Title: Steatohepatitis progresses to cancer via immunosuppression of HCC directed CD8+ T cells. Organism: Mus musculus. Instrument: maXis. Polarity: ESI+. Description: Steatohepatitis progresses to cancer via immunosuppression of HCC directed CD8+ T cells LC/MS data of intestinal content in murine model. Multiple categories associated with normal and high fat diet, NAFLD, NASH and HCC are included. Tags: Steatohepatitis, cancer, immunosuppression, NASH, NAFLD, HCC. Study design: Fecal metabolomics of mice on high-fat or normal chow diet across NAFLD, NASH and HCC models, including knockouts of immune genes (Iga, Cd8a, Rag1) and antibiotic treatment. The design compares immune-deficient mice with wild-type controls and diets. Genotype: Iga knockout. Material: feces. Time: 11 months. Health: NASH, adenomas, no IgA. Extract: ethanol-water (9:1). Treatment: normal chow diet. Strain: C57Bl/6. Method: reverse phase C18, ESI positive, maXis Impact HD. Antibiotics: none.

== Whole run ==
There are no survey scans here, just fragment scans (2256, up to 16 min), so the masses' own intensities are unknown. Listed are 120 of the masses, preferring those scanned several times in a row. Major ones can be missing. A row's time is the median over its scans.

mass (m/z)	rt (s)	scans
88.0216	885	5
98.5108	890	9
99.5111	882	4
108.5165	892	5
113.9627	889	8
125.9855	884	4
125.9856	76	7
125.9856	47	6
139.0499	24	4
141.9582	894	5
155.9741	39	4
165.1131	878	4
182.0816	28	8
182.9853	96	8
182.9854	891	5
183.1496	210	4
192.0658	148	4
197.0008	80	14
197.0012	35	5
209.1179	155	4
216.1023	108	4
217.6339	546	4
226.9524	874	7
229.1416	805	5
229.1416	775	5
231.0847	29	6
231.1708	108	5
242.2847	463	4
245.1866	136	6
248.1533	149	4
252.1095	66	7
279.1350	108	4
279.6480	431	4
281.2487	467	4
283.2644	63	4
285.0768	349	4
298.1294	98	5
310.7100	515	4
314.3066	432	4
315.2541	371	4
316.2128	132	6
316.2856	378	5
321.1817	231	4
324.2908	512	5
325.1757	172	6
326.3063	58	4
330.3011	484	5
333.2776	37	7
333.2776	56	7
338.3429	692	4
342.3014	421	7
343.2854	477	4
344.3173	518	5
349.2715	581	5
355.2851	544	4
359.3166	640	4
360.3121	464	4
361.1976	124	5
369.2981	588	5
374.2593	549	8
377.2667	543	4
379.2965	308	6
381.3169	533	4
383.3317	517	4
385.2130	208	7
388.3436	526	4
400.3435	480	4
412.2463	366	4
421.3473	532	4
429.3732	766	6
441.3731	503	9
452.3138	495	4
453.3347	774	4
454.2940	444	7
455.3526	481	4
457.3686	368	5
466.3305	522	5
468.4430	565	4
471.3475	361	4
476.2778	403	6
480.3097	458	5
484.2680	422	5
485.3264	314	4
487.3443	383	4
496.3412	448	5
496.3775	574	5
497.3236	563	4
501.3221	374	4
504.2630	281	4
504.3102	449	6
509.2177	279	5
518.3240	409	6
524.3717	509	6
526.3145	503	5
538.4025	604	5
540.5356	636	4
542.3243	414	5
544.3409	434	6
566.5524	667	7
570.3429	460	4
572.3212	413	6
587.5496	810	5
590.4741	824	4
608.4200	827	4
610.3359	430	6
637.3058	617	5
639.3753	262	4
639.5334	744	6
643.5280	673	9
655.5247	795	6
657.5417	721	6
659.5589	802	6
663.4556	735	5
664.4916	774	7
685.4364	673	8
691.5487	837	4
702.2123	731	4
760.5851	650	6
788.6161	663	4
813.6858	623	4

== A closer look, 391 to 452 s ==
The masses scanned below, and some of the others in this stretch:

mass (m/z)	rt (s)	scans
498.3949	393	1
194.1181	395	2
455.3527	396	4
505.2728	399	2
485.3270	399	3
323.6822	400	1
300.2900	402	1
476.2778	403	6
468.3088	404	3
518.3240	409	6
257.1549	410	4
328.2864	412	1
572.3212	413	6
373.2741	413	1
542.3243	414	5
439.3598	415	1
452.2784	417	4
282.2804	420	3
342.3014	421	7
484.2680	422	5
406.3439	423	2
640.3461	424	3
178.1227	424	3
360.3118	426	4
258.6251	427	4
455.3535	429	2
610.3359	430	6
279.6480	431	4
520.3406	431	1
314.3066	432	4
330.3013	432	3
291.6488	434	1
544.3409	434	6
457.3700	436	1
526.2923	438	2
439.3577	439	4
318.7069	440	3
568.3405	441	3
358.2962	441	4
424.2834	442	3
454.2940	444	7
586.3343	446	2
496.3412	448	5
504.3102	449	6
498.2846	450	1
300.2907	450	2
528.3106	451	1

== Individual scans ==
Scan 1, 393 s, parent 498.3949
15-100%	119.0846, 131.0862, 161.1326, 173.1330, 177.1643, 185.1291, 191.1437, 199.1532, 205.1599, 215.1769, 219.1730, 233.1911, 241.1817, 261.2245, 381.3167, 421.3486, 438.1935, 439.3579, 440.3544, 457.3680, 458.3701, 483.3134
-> Ion formula probably C32H52NO3+.
Peak assignments:
  119.0846 = C9H11+
  131.0862 = C10H11+
  161.1326 = C12H17+
  173.1330 = C13H17+
  177.1643 = C13H21+
  191.1437 = C13H19O+
  205.1599 = C14H21O+
  219.1730 = C15H23O+
  233.1911 = C16H25O+
  241.1817 = C17H23N+•
  381.3167 = C27H41O+
  421.3486 = C30H45O+ (C2H7NO2 lost)
  439.3579 = C30H47O2+ (C2H5NO lost)
  440.3544 = C29H46NO2+ (C3H6O lost)
  457.3680 = C30H49O3+ (C2H3N lost)

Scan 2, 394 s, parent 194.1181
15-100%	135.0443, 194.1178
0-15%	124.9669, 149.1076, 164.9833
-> Ion formula C11H16NO2+; adduct and structure open.
Peak assignments:
  135.0443 = C8H7O2+ (C3H9N lost)
  194.1178 = C11H16NO2+ precursor

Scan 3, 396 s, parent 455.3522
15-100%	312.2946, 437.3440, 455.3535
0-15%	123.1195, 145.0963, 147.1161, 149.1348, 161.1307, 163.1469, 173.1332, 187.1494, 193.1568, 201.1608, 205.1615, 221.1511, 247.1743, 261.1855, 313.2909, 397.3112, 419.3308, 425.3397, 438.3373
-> Ion formula C30H47O3+; adduct and structure open.

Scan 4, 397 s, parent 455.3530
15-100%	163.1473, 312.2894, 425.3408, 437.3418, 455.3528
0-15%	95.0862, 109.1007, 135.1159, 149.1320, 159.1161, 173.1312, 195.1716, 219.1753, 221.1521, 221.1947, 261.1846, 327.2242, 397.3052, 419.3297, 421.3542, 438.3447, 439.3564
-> Ion formula C30H47O3+; adduct and structure open.
Peak assignments:
  95.0862 = C7H11+
  109.1007 = C8H13+
  135.1159 = C10H15+
  149.1320 = C11H17+
  159.1161 = C12H15+
  163.1473 = C12H19+
  173.1312 = C13H17+
  219.1753 = C15H23O+
  221.1521 = C14H21O2+
  261.1846 = C17H25O2+
  419.3297 = C30H43O+ (2 H2O lost)
  425.3408 = C29H45O2+ (CH2O lost)
  437.3418 = C30H45O2+ (H2O lost)
  455.3528 = C30H47O3+ precursor

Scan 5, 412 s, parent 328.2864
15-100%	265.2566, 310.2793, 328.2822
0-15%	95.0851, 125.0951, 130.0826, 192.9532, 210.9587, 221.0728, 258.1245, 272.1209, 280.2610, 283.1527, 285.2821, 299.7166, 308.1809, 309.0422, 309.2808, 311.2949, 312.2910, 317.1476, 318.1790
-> Ion formula probably C19H38NO3+.

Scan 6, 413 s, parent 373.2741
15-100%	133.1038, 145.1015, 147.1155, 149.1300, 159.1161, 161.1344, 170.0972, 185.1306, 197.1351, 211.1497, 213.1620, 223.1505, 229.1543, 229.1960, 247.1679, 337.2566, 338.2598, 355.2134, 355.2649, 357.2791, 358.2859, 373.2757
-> Ion formula C24H37O3+; adduct and structure open.

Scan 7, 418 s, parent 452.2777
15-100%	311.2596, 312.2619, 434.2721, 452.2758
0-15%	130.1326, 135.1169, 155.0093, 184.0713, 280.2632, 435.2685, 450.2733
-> Ion formula C21H43NO7P+; adduct and structure open. Class: Glycerophospholipids. This scan alone may not settle the call.
Peak assignments:
  135.1169 = C10H15+
  155.0093 = C3H8O5P+
  280.2632 = C18H34NO+
  311.2596 = C19H35O3+
  452.2758 = C21H43NO7P+ precursor

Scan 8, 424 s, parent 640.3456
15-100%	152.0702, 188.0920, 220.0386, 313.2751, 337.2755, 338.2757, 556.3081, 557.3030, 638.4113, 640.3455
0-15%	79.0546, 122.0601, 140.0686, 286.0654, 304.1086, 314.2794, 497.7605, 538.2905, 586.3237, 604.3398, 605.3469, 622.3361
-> Ion C29H55NO12P+, likely [M+H]+ of C29H54NO12P; structure open. Class: Glycerophospholipids.
Peak assignments:
  79.0546 = C6H7+
  122.0601 = C7H8NO+
  152.0702 = C8H10NO2+
  188.0920 = C8H14NO4+
  304.1086 = C16H19NO3P+
  313.2751 = C19H37O3+
  538.2905 = C28H45NO7P+
  622.3361 = C29H53NO11P+ (H2O lost)
  640.3455 = C29H55NO12P+ precursor
Candidates for C29H54NO12P [M+H]+, with the chance of each:
  Hexosyl LPE 18:2, CCCCCC=CCC=CCCCCCCCC(=O)OC(CO)COP(=O)(O)OCCNC1OC(CO)C(O)C(O)C1O 0.21
  CCCCCC=CCC=CCCCCCCCC(=O)OC(CO)COP(=O)(O)OCCNCC1(O)OCC(O)C(O)C1O 0.16
  CCCCCC=CCC=CCCCCCCCC(=O)OCC(O)COP(=O)(O)OCCNCC1(O)OCC(O)C(O)C1O 0.12
  not listed 0.51

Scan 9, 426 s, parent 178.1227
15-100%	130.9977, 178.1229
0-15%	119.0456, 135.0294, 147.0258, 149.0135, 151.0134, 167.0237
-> Ion formula probably C11H16NO+.

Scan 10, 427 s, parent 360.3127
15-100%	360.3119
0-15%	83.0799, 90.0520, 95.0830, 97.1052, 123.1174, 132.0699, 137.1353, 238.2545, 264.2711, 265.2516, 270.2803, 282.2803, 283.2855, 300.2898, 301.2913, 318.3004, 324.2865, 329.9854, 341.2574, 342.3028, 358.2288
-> Ion formula probably C20H42NO4+.

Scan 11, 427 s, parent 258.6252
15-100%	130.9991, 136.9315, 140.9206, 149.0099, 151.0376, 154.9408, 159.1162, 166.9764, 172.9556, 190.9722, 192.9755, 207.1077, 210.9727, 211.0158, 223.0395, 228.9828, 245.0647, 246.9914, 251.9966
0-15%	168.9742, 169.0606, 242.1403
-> Reads as inorganic or metal-containing ion. This scan alone may not settle the call.

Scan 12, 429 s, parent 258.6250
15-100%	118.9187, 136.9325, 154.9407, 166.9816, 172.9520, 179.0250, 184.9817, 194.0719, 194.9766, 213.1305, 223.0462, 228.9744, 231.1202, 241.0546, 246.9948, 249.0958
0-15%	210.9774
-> Reads as inorganic or metal-containing ion. This scan alone may not settle the call.

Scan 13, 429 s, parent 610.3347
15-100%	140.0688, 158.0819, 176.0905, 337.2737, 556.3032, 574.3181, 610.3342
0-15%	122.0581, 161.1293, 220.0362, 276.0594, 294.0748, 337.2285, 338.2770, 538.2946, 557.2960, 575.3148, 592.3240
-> Ion formula probably C28H53NO11P+.
Peak assignments:
  158.0819 = C7H12NO3+
  176.0905 = C7H14NO4+
  220.0362 = C7H11NO5P+
  337.2737 = C21H37O3+
  538.2946 = C28H45NO7P+
  556.3032 = C28H47NO8P+ (3 H2O lost)
  592.3240 = C28H51NO10P+ (H2O lost)
  610.3342 = C28H53NO11P+ precursor

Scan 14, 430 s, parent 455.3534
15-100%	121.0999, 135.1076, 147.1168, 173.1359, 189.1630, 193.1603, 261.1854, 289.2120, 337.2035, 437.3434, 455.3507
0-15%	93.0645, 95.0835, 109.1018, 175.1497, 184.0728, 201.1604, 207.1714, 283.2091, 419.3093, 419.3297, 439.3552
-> Ion formula C30H47O3+; adduct and structure open.

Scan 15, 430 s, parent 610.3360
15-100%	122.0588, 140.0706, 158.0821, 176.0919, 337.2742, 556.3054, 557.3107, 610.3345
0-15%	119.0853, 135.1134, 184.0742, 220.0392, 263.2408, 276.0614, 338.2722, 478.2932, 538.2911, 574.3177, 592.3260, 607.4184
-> Ion formula probably C28H53NO11P+.
Peak assignments:
  119.0853 = C9H11+
  122.0588 = C7H8NO+
  140.0706 = C7H10NO2+
  158.0821 = C7H12NO3+
  176.0919 = C7H14NO4+
  184.0742 = C5H15NO4P+
  276.0614 = C10H15NO6P+
  337.2742 = C21H37O3+
  478.2932 = C23H45NO7P+
  538.2911 = C28H45NO7P+
  556.3054 = C28H47NO8P+ (3 H2O lost)
  574.3177 = C28H49NO9P+ (2 H2O lost)
  592.3260 = C28H51NO10P+ (H2O lost)
  610.3345 = C28H53NO11P+ precursor

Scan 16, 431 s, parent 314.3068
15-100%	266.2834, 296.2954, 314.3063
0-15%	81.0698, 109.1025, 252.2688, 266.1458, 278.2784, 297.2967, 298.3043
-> Ion C19H40NO2+, likely [M+H]+ of C19H39NO2; structure open.
Peak assignments:
  81.0698 = C6H9+
  252.2688 = C17H34N+ (C2H6O2 lost)
  266.2834 = C18H36N+ (CH4O2 lost)
  296.2954 = C19H38NO+ (H2O lost)
  314.3063 = C19H40NO2+ precursor

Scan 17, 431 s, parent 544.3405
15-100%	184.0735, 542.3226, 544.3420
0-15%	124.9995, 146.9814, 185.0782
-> A weak lead: LPC 20:4, C28H50NO7P, [M+H]+.
Peak assignments:
  124.9995 = C2H6O4P+
  184.0735 = C5H15NO4P+
  544.3420 = C28H51NO7P+ precursor

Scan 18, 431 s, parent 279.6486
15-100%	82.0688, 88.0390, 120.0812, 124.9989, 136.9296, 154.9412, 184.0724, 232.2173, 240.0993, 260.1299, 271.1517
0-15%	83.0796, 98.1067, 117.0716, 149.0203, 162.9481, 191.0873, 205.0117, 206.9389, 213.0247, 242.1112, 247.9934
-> No formula scored well. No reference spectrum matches.

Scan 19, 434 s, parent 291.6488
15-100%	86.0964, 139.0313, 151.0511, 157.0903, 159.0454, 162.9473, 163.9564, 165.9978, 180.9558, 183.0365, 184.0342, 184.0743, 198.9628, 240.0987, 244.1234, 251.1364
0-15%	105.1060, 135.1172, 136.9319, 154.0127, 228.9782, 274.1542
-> By mass alone: 86.0964 C5H12N+. No formula scored well. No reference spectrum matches.

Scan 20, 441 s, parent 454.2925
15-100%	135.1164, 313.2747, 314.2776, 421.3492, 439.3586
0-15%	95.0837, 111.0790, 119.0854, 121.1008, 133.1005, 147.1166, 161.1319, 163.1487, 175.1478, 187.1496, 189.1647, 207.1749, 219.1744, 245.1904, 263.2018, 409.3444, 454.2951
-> Fragments are those of a lysophosphatidylethanolamine. Mass fits LPE 16:0, C21H44NO7P, as [M+H]+.
Peak assignments:
  119.0854 = C9H11+
  121.1008 = C9H13+
  133.1005 = C10H13+
  135.1164 = C10H15+
  147.1166 = C11H15+
  161.1319 = C12H17+
  163.1487 = C12H19+
  175.1478 = C13H19+
  189.1647 = C14H21+
  207.1749 = C14H23O+
  219.1744 = C15H23O+
  245.1904 = C17H25O+
  313.2747 = C19H37O3+
  454.2951 = C21H45NO7P+ precursor

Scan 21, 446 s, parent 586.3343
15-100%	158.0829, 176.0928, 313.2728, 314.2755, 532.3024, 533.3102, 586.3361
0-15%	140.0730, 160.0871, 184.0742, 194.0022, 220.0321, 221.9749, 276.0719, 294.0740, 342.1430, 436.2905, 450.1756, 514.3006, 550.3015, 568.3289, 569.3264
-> Ion C26H53NO11P+, likely [M+H]+ of C26H52NO11P; structure open. Class: Glycerophospholipids.
Peak assignments:
  176.0928 = C7H14NO4+
  184.0742 = C5H15NO4P+
  276.0719 = C10H14NO8+
  313.2728 = C19H37O3+
  436.2905 = C21H42NO8+
  532.3024 = C26H47NO8P+ (3 H2O lost)
  533.3102 = C23H50O11P+ (C3H3N lost)
  586.3361 = C26H53NO11P+ precursor

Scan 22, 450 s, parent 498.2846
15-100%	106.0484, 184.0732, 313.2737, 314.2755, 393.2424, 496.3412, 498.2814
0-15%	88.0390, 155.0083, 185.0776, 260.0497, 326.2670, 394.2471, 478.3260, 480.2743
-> A weak lead: LPS 16:0, C22H44NO9P, [M+H]+.
Peak assignments:
  88.0390 = C3H6NO2+
  184.0732 = C5H15NO4P+
  313.2737 = C19H37O3+
  326.2670 = C19H36NO3+
  393.2424 = C19H38O6P+
  480.2743 = C22H43NO8P+ (H2O lost)
  498.2814 = C22H45NO9P+ precursor

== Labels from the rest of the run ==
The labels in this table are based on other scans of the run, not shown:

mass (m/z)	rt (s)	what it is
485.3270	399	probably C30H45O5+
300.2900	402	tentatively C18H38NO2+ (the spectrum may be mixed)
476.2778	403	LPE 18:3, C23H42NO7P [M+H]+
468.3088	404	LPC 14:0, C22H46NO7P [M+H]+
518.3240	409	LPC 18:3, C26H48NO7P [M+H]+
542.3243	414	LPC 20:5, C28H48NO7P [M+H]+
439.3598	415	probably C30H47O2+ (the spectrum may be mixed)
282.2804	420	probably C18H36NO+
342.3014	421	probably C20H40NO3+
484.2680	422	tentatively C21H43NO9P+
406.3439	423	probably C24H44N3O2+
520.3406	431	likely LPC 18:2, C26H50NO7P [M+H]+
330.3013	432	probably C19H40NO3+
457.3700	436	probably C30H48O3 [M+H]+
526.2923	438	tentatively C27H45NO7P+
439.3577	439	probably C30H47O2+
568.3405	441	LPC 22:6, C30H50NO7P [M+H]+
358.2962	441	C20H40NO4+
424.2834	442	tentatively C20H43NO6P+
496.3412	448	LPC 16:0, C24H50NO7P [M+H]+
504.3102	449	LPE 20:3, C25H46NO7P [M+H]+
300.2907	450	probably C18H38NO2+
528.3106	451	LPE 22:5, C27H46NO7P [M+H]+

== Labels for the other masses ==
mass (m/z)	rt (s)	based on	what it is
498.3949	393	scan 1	tentatively C32H52NO3+
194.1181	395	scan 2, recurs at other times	C11H16NO2+ (perhaps background, or a peak's tail)
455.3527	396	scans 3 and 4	probably C30H47O3+
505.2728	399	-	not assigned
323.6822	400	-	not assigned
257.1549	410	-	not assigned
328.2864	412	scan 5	tentatively C19H38NO3+
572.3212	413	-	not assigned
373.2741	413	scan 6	probably C24H37O3+
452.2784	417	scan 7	probably C21H43NO7P+
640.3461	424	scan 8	probably C29H54NO12P [M+H]+
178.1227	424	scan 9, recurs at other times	tentatively C11H16NO+ (perhaps background, or a peak's tail)
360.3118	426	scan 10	tentatively C20H42NO4+
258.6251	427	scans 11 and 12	probably an inorganic or metal-containing ion
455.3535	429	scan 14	probably C30H47O3+
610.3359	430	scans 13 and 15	tentatively C28H53NO11P+
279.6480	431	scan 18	not assigned
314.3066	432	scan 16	probably C19H39NO2 [M+H]+
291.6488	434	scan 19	not assigned
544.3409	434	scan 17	tentatively LPC 20:4, C28H50NO7P [M+H]+
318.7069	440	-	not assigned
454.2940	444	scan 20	LPE 16:0, C21H44NO7P [M+H]+
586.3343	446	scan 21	probably C26H52NO11P [M+H]+
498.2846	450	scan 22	tentatively LPS 16:0, C22H44NO9P [M+H]+